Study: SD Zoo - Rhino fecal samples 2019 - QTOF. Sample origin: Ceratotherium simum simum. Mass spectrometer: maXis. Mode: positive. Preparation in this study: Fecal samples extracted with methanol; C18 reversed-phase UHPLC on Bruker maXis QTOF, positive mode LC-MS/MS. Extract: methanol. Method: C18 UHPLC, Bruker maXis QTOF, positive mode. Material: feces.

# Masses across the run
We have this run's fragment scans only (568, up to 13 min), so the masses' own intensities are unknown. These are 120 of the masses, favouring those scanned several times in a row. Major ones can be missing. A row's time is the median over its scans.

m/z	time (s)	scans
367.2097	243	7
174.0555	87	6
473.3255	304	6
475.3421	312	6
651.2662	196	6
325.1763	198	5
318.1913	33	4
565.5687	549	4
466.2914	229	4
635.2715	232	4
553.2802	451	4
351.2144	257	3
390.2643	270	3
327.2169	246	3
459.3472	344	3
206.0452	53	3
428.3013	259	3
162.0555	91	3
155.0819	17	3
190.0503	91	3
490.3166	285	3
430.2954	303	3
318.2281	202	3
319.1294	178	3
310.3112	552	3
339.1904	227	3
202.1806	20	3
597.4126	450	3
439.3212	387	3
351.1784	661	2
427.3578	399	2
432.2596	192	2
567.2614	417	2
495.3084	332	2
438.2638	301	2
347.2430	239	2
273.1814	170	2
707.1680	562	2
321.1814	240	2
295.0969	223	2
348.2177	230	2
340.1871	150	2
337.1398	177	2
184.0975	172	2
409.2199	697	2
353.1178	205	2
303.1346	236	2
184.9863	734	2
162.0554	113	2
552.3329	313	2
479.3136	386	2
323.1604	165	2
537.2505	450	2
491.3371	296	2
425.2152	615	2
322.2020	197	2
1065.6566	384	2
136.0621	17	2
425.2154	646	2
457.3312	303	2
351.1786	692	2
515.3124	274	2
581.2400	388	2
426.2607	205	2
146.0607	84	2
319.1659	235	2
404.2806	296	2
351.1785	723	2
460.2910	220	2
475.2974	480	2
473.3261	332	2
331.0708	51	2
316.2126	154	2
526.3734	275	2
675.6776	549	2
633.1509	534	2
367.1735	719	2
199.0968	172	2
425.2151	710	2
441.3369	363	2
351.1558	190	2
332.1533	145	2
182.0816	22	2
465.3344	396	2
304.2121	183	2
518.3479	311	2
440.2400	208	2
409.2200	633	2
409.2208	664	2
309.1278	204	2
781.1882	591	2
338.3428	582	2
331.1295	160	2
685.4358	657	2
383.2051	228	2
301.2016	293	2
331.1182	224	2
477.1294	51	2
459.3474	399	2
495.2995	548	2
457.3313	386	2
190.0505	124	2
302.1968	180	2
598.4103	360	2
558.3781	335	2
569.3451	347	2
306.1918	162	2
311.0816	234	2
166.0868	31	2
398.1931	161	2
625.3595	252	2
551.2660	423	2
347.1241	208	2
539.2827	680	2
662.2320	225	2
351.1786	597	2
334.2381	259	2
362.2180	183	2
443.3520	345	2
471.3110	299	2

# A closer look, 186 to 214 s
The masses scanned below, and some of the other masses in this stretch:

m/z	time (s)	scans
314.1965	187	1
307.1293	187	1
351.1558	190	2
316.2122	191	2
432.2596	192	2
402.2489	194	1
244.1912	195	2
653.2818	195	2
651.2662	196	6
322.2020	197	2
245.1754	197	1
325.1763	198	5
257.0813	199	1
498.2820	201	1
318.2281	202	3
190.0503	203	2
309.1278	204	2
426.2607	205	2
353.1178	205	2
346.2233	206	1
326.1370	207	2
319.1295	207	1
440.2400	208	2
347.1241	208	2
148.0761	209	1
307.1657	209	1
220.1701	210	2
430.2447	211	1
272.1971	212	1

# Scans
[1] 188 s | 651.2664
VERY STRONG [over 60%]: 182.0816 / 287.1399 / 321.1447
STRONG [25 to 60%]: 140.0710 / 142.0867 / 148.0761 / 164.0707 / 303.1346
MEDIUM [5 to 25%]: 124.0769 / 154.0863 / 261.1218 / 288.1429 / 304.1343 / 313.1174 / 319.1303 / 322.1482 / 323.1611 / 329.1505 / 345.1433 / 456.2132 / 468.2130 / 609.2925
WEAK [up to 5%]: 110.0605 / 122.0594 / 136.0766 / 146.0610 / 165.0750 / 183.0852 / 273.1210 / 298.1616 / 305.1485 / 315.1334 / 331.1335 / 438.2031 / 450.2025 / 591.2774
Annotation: Small ions: 142.0867 C7H12NO2+, 140.0710 C7H10NO2+, 124.0769 C7H10NO+. No formula scored well. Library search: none.

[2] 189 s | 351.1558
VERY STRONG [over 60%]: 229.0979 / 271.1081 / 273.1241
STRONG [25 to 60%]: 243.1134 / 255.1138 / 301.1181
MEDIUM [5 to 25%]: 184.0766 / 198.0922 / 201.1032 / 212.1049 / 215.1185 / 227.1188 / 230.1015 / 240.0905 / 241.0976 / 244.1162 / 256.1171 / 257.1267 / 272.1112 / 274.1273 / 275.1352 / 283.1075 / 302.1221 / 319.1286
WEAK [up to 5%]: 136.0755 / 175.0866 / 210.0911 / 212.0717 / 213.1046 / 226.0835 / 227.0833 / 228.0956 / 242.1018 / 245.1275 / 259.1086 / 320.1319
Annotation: C17H23N2O6+; most likely C17H22N2O6 as [M+H]+. No structure assigned. Confidence 0.94.
Peak formulas, by exact mass: 319.1286 = C16H19N2O5+ (loss of CH4O); 301.1181 = C16H17N2O4+; 283.1075 = C16H15N2O3+; 273.1241 = C15H17N2O3+ (loss of C2H6O3); 271.1081 = C15H15N2O3+; 255.1138 = C15H15N2O2+; 243.1134 = C14H15N2O2+; 241.0976 = C14H13N2O2+; 229.0979 = C13H13N2O2+; 227.1188 = C14H15N2O+; 215.1185 = C13H15N2O+; 201.1032 = C12H13N2O+; 198.0922 = C13H12NO+; 184.0766 = C12H10NO+

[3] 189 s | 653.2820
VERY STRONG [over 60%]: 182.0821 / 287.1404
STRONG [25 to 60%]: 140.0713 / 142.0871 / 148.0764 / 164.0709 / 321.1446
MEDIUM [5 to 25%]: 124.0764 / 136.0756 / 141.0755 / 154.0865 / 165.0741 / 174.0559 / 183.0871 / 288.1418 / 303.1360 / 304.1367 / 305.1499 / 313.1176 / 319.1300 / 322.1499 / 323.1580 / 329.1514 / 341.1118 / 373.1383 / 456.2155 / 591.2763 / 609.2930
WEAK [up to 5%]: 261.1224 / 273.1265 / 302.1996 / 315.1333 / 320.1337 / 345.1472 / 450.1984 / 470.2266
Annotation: Best ion formula, uncertain: C33H41N4O10+. Confidence 0.52.
Peak formulas, by exact mass: 609.2930 = C32H41N4O8+ (loss of CO2); 470.2266 = C32H28N3O+; 456.2155 = C24H30N3O6+; 345.1472 = C18H21N2O5+; 329.1514 = C18H21N2O4+; 323.1580 = C11H23N4O7+; 321.1446 = C16H21N2O5+; 319.1300 = C16H19N2O5+; 313.1176 = C14H19NO7+•; 305.1499 = C16H21N2O4+; 303.1360 = C16H19N2O4+; 287.1404 = C16H19N2O3+; 182.0821 = C9H12NO3+; 174.0559 = C10H8NO2+; 164.0709 = C9H10NO2+; 154.0865 = C8H12NO2+; 148.0764 = C9H10NO+; 142.0871 = C7H12NO2+; 140.0713 = C7H10NO2+; 136.0756 = C8H10NO+; 124.0764 = C7H10NO+

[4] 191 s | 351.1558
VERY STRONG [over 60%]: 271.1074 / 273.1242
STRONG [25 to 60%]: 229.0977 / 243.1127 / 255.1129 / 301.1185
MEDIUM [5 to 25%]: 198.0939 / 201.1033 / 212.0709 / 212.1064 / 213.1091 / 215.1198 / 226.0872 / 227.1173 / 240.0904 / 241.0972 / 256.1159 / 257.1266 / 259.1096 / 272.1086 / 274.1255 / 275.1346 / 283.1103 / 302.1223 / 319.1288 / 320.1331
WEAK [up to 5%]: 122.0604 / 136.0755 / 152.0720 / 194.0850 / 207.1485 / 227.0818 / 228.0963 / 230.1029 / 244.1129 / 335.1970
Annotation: C17H23N2O6+; most likely C17H22N2O6 as [M+H]+. No structure assigned. Confidence 0.94.
Peak formulas, by exact mass: 319.1288 = C16H19N2O5+ (loss of CH4O); 301.1185 = C16H17N2O4+; 273.1242 = C15H17N2O3+ (loss of C2H6O3); 271.1074 = C12H17NO6+•; 259.1096 = C14H15N2O3+ (loss of C3H8O3); 255.1129 = C15H15N2O2+; 243.1127 = C14H15N2O2+; 241.0972 = C14H13N2O2+; 229.0977 = C13H13N2O2+; 226.0872 = C14H12NO2+; 215.1198 = C13H15N2O+; 213.1091 = C6H17N2O6+; 201.1033 = C12H13N2O+; 152.0720 = C8H10NO2+; 136.0755 = C8H10NO+; 122.0604 = C7H8NO+

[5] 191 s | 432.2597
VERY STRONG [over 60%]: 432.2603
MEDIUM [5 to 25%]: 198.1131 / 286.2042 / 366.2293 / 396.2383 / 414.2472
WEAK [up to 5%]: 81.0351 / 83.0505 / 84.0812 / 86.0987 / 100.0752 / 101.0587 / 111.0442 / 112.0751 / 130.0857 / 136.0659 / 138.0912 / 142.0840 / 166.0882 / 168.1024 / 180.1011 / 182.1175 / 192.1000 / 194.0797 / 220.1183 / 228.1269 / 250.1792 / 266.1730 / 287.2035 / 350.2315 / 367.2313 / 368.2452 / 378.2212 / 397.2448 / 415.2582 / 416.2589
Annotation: Precursor loses 2 H2O to 396.2383, CH2O2 + H2O to 368.2452. Small ions: 84.0812 C5H10N+. Possible markers: 84.0812 (lysine or pipecolate immonium). No formula scored well. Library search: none.

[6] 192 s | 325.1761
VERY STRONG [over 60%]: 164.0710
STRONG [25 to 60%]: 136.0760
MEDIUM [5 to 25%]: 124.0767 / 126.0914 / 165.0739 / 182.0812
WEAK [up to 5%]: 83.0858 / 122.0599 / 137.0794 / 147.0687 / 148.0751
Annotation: C16H25N2O5+; most likely C16H24N2O5 as [M+H]+. No structure assigned. A better scan would help confirm this. Confidence 0.71.
Peak formulas, by exact mass: 182.0812 = C9H12NO3+; 164.0710 = C9H10NO2+; 136.0760 = C8H10NO+; 126.0914 = C7H12NO+; 124.0767 = C7H10NO+

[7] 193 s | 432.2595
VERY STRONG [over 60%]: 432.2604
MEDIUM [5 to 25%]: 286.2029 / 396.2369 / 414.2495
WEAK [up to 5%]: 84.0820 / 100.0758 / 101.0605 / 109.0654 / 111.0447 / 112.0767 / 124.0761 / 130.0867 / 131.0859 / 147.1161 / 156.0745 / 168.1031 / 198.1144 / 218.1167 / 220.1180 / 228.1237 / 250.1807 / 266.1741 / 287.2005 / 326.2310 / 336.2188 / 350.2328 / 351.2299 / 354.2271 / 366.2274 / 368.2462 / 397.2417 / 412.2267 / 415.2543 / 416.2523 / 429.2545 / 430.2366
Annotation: Precursor loses H2O to 414.2495, C6H10O4 to 286.2029. Small ions: 168.1031 C9H14NO2+, 131.0859 C10H11+, 130.0867 C6H12NO2+, 124.0761 C7H10NO+, 112.0767 C6H10NO+, 111.0447 C6H7O2+, 109.0654 C7H9O+, 101.0605 C5H9O2+. No formula scored well. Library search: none.

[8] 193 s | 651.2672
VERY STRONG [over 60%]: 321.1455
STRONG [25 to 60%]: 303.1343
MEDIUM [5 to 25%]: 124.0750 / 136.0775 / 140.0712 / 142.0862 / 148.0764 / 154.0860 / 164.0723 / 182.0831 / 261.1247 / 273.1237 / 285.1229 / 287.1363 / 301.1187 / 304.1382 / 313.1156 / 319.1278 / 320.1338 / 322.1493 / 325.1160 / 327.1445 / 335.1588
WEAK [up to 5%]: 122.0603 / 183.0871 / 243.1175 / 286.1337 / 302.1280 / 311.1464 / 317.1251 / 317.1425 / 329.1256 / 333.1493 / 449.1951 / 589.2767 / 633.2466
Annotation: Best ion formula, uncertain: C33H39N4O10+. Confidence 0.64.
Peak formulas, by exact mass: 333.1493 = C22H21O3+; 327.1445 = C16H23O7+; 325.1160 = C13H17N4O6+; 321.1455 = C16H21N2O5+; 319.1278 = C13H21NO8+•; 303.1343 = C16H19N2O4+; 301.1187 = C16H17N2O4+; 287.1363 = C11H19N4O5+; 273.1237 = C15H17N2O3+; 261.1247 = C14H17N2O3+; 154.0860 = C8H12NO2+; 148.0764 = C9H10NO+; 142.0862 = C7H12NO2+; 140.0712 = C7H10NO2+; 122.0603 = C7H8NO+

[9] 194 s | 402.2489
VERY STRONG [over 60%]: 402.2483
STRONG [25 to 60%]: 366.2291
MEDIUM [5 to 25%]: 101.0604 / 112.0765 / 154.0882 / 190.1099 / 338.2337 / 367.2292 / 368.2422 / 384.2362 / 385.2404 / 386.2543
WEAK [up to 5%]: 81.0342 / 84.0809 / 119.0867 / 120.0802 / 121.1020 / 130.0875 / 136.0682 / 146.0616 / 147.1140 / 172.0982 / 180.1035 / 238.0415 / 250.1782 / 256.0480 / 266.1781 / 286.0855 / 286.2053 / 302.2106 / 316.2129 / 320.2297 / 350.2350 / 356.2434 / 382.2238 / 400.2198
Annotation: Best ion formula, uncertain: C20H36NO7+. Confidence 0.83.
Peak formulas, by exact mass: 402.2483 = C20H36NO7+ (precursor); 366.2291 = C20H32NO5+ (loss of 2 H2O); 356.2434 = C19H34NO5+ (loss of CH2O2); 338.2337 = C19H32NO4+ (loss of CH2O2 + H2O); 316.2129 = C16H30NO5+ (loss of C4H6O2); 180.1035 = C10H14NO2+; 172.0982 = C8H14NO3+; 130.0875 = C6H12NO2+; 121.1020 = C9H13+; 119.0867 = C9H11+; 112.0765 = C6H10NO+; 101.0604 = C5H9O2+; 84.0809 = C5H10N+; 81.0342 = C5H5O+

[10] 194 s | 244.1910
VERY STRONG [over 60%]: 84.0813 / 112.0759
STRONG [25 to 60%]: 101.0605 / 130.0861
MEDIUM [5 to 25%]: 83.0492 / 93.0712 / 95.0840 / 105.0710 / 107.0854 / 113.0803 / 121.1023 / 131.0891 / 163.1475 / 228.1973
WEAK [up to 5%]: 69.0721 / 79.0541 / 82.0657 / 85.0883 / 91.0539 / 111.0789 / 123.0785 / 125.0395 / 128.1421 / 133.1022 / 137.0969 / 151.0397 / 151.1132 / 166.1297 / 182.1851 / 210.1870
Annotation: C13H26NO3+; most likely C13H25NO3 as [M+H]+. No structure assigned. Confidence 0.83.
Peak formulas, by exact mass: 130.0861 = C6H12NO2+; 121.1023 = C9H13+; 112.0759 = C6H10NO+; 107.0854 = C8H11+; 105.0710 = C8H9+; 101.0605 = C5H9O2+; 93.0712 = C7H9+; 91.0539 = C7H7+; 84.0813 = C5H10N+; 83.0492 = C5H7O+

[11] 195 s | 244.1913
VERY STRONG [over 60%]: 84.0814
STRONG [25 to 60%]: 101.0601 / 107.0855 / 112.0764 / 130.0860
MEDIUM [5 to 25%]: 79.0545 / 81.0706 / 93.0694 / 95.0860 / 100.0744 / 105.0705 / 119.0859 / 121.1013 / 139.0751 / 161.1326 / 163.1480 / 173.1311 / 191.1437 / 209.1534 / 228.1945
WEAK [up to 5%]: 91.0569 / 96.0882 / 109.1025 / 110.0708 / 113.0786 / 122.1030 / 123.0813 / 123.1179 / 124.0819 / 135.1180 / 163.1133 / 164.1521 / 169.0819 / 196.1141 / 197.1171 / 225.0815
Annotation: Best ion formula, uncertain: C13H26NO3+. This ion alone may not settle the call. Confidence 0.89.
Peak formulas, by exact mass: 191.1437 = C13H19O+ (loss of 2 H2O + NH3); 163.1480 = C12H19+; 161.1326 = C12H17+; 135.1180 = C10H15+; 121.1013 = C9H13+; 119.0859 = C9H11+; 109.1025 = C8H13+; 107.0855 = C8H11+; 105.0705 = C8H9+; 101.0601 = C5H9O2+; 95.0860 = C7H11+; 93.0694 = C7H9+; 81.0706 = C6H9+; 79.0545 = C6H7+

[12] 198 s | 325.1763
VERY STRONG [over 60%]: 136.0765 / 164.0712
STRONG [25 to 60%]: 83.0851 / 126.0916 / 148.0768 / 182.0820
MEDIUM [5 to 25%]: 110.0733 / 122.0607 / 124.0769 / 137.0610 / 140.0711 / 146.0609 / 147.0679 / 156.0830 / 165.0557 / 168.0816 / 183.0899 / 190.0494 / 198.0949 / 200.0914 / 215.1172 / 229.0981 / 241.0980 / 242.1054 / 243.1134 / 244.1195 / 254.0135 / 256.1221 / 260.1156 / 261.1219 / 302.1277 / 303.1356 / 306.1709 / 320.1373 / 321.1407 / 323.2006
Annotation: Best ion formula, uncertain: C16H25N2O5+. A better scan would help confirm this. Confidence 0.68.
Peak formulas, by exact mass: 243.1134 = C14H15N2O2+; 242.1054 = C14H14N2O2+•; 241.0980 = C14H13N2O2+; 229.0981 = C13H13N2O2+; 182.0820 = C9H12NO3+; 168.0816 = C12H10N+; 165.0557 = C9H9O3+; 164.0712 = C9H10NO2+; 148.0768 = C9H10NO+; 147.0679 = C9H9NO+•; 146.0609 = C9H8NO+; 140.0711 = C7H10NO2+; 137.0610 = C8H9O2+; 136.0765 = C8H10NO+; 126.0916 = C7H12NO+; 124.0769 = C7H10NO+; 122.0607 = C7H8NO+; 83.0851 = C6H11+

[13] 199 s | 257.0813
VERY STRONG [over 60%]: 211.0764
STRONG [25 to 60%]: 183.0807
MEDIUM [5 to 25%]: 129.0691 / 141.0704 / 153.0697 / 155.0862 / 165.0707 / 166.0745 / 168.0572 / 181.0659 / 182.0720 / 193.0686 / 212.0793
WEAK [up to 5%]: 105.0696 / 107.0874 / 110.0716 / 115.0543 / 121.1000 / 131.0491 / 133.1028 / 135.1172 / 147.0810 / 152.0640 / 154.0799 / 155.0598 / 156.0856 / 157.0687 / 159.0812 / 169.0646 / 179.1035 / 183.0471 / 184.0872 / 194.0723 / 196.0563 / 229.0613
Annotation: C15H13O4+; most likely C15H12O4 as [M+H]+. No structure assigned. Confidence 0.83.
Peak formulas, by exact mass: 211.0764 = C14H11O2+ (loss of CH2O2); 183.0807 = C13H11O+ (loss of C2H2O3); 181.0659 = C13H9O+ (loss of C2H4O3); 165.0707 = C13H9+ (loss of C2H4O4); 155.0862 = C12H11+; 153.0697 = C12H9+; 141.0704 = C11H9+
Possible structures for C15H12O4 [M+H]+ (probability): 2-pyrano[4,3-c]chromen-9-ylpropanoic acid, CC(C(=O)O)c1ccc2c(c1)C1=COC=CC1=CO2 (0.17); 2-dibenzo-p-dioxin-2-ylpropanoic acid, CC(C(=O)O)c1ccc2c(c1)Oc1ccccc1O2 (0.04); something else (0.79)

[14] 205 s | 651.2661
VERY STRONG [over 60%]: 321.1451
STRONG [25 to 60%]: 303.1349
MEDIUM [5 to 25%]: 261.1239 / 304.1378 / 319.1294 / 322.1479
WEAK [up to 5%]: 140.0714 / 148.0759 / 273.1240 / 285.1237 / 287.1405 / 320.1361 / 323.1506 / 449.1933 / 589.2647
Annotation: Best ion formula, uncertain: C33H39N4O10+. Confidence 0.64.
Peak formulas, by exact mass: 321.1451 = C16H21N2O5+; 319.1294 = C16H19N2O5+; 303.1349 = C16H19N2O4+; 261.1239 = C14H17N2O3+

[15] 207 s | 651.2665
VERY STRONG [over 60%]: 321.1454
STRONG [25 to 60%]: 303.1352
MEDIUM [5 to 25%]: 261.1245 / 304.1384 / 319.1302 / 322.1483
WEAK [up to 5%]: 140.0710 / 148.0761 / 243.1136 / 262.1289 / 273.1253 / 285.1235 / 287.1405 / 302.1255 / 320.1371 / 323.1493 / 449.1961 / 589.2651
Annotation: Best ion formula, uncertain: C33H39N4O10+. Confidence 0.64.
Peak formulas, by exact mass: 321.1454 = C16H21N2O5+; 319.1302 = C16H19N2O5+; 303.1352 = C16H19N2O4+; 261.1245 = C14H17N2O3+

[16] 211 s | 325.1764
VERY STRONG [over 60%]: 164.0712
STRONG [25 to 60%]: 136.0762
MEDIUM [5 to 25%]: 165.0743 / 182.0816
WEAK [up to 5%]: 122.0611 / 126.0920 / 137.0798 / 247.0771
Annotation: Best ion formula, uncertain: C16H25N2O5+. The call may need more than this one scan. Confidence 0.72.
Peak formulas, by exact mass: 182.0816 = C9H12NO3+; 164.0712 = C9H10NO2+; 136.0762 = C8H10NO+; 126.0920 = C7H12NO+

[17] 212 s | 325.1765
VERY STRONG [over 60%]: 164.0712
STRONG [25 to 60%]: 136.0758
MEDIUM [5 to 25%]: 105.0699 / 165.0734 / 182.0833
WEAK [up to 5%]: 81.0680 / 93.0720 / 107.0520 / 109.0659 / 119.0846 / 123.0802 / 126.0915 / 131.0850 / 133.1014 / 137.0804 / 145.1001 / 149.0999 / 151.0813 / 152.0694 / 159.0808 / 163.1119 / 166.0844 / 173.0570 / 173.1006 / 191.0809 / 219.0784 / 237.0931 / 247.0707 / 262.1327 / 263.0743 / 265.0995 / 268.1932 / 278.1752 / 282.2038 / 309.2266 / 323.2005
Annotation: Best ion formula, uncertain: C16H25N2O5+. This ion alone may not settle the call. Confidence 0.59.
Peak formulas, by exact mass: 164.0712 = C9H10NO2+; 136.0758 = C8H10NO+; 105.0699 = C8H9+

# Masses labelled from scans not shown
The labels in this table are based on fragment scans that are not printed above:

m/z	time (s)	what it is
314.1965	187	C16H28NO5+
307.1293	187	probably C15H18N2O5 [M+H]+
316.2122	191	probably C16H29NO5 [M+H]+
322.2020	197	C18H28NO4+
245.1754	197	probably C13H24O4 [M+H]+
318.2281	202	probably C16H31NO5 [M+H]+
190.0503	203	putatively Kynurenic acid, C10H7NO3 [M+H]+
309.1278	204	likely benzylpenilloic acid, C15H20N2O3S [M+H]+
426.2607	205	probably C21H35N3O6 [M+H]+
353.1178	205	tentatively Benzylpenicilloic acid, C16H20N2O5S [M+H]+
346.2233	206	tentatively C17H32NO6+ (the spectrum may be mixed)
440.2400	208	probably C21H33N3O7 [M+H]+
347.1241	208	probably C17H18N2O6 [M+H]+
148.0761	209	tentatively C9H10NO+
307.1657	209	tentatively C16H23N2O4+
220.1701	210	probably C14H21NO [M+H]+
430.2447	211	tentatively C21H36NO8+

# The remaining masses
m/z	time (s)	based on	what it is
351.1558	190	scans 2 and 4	probably C17H22N2O6 [M+H]+
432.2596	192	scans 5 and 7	not assigned
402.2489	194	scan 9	tentatively C20H36NO7+
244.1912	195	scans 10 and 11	probably C13H25NO3 [M+H]+
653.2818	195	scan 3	tentatively C33H41N4O10+
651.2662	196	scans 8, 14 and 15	tentatively C33H39N4O10+
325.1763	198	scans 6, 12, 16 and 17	probably C16H24N2O5 [M+H]+
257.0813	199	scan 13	probably C15H12O4 [M+H]+
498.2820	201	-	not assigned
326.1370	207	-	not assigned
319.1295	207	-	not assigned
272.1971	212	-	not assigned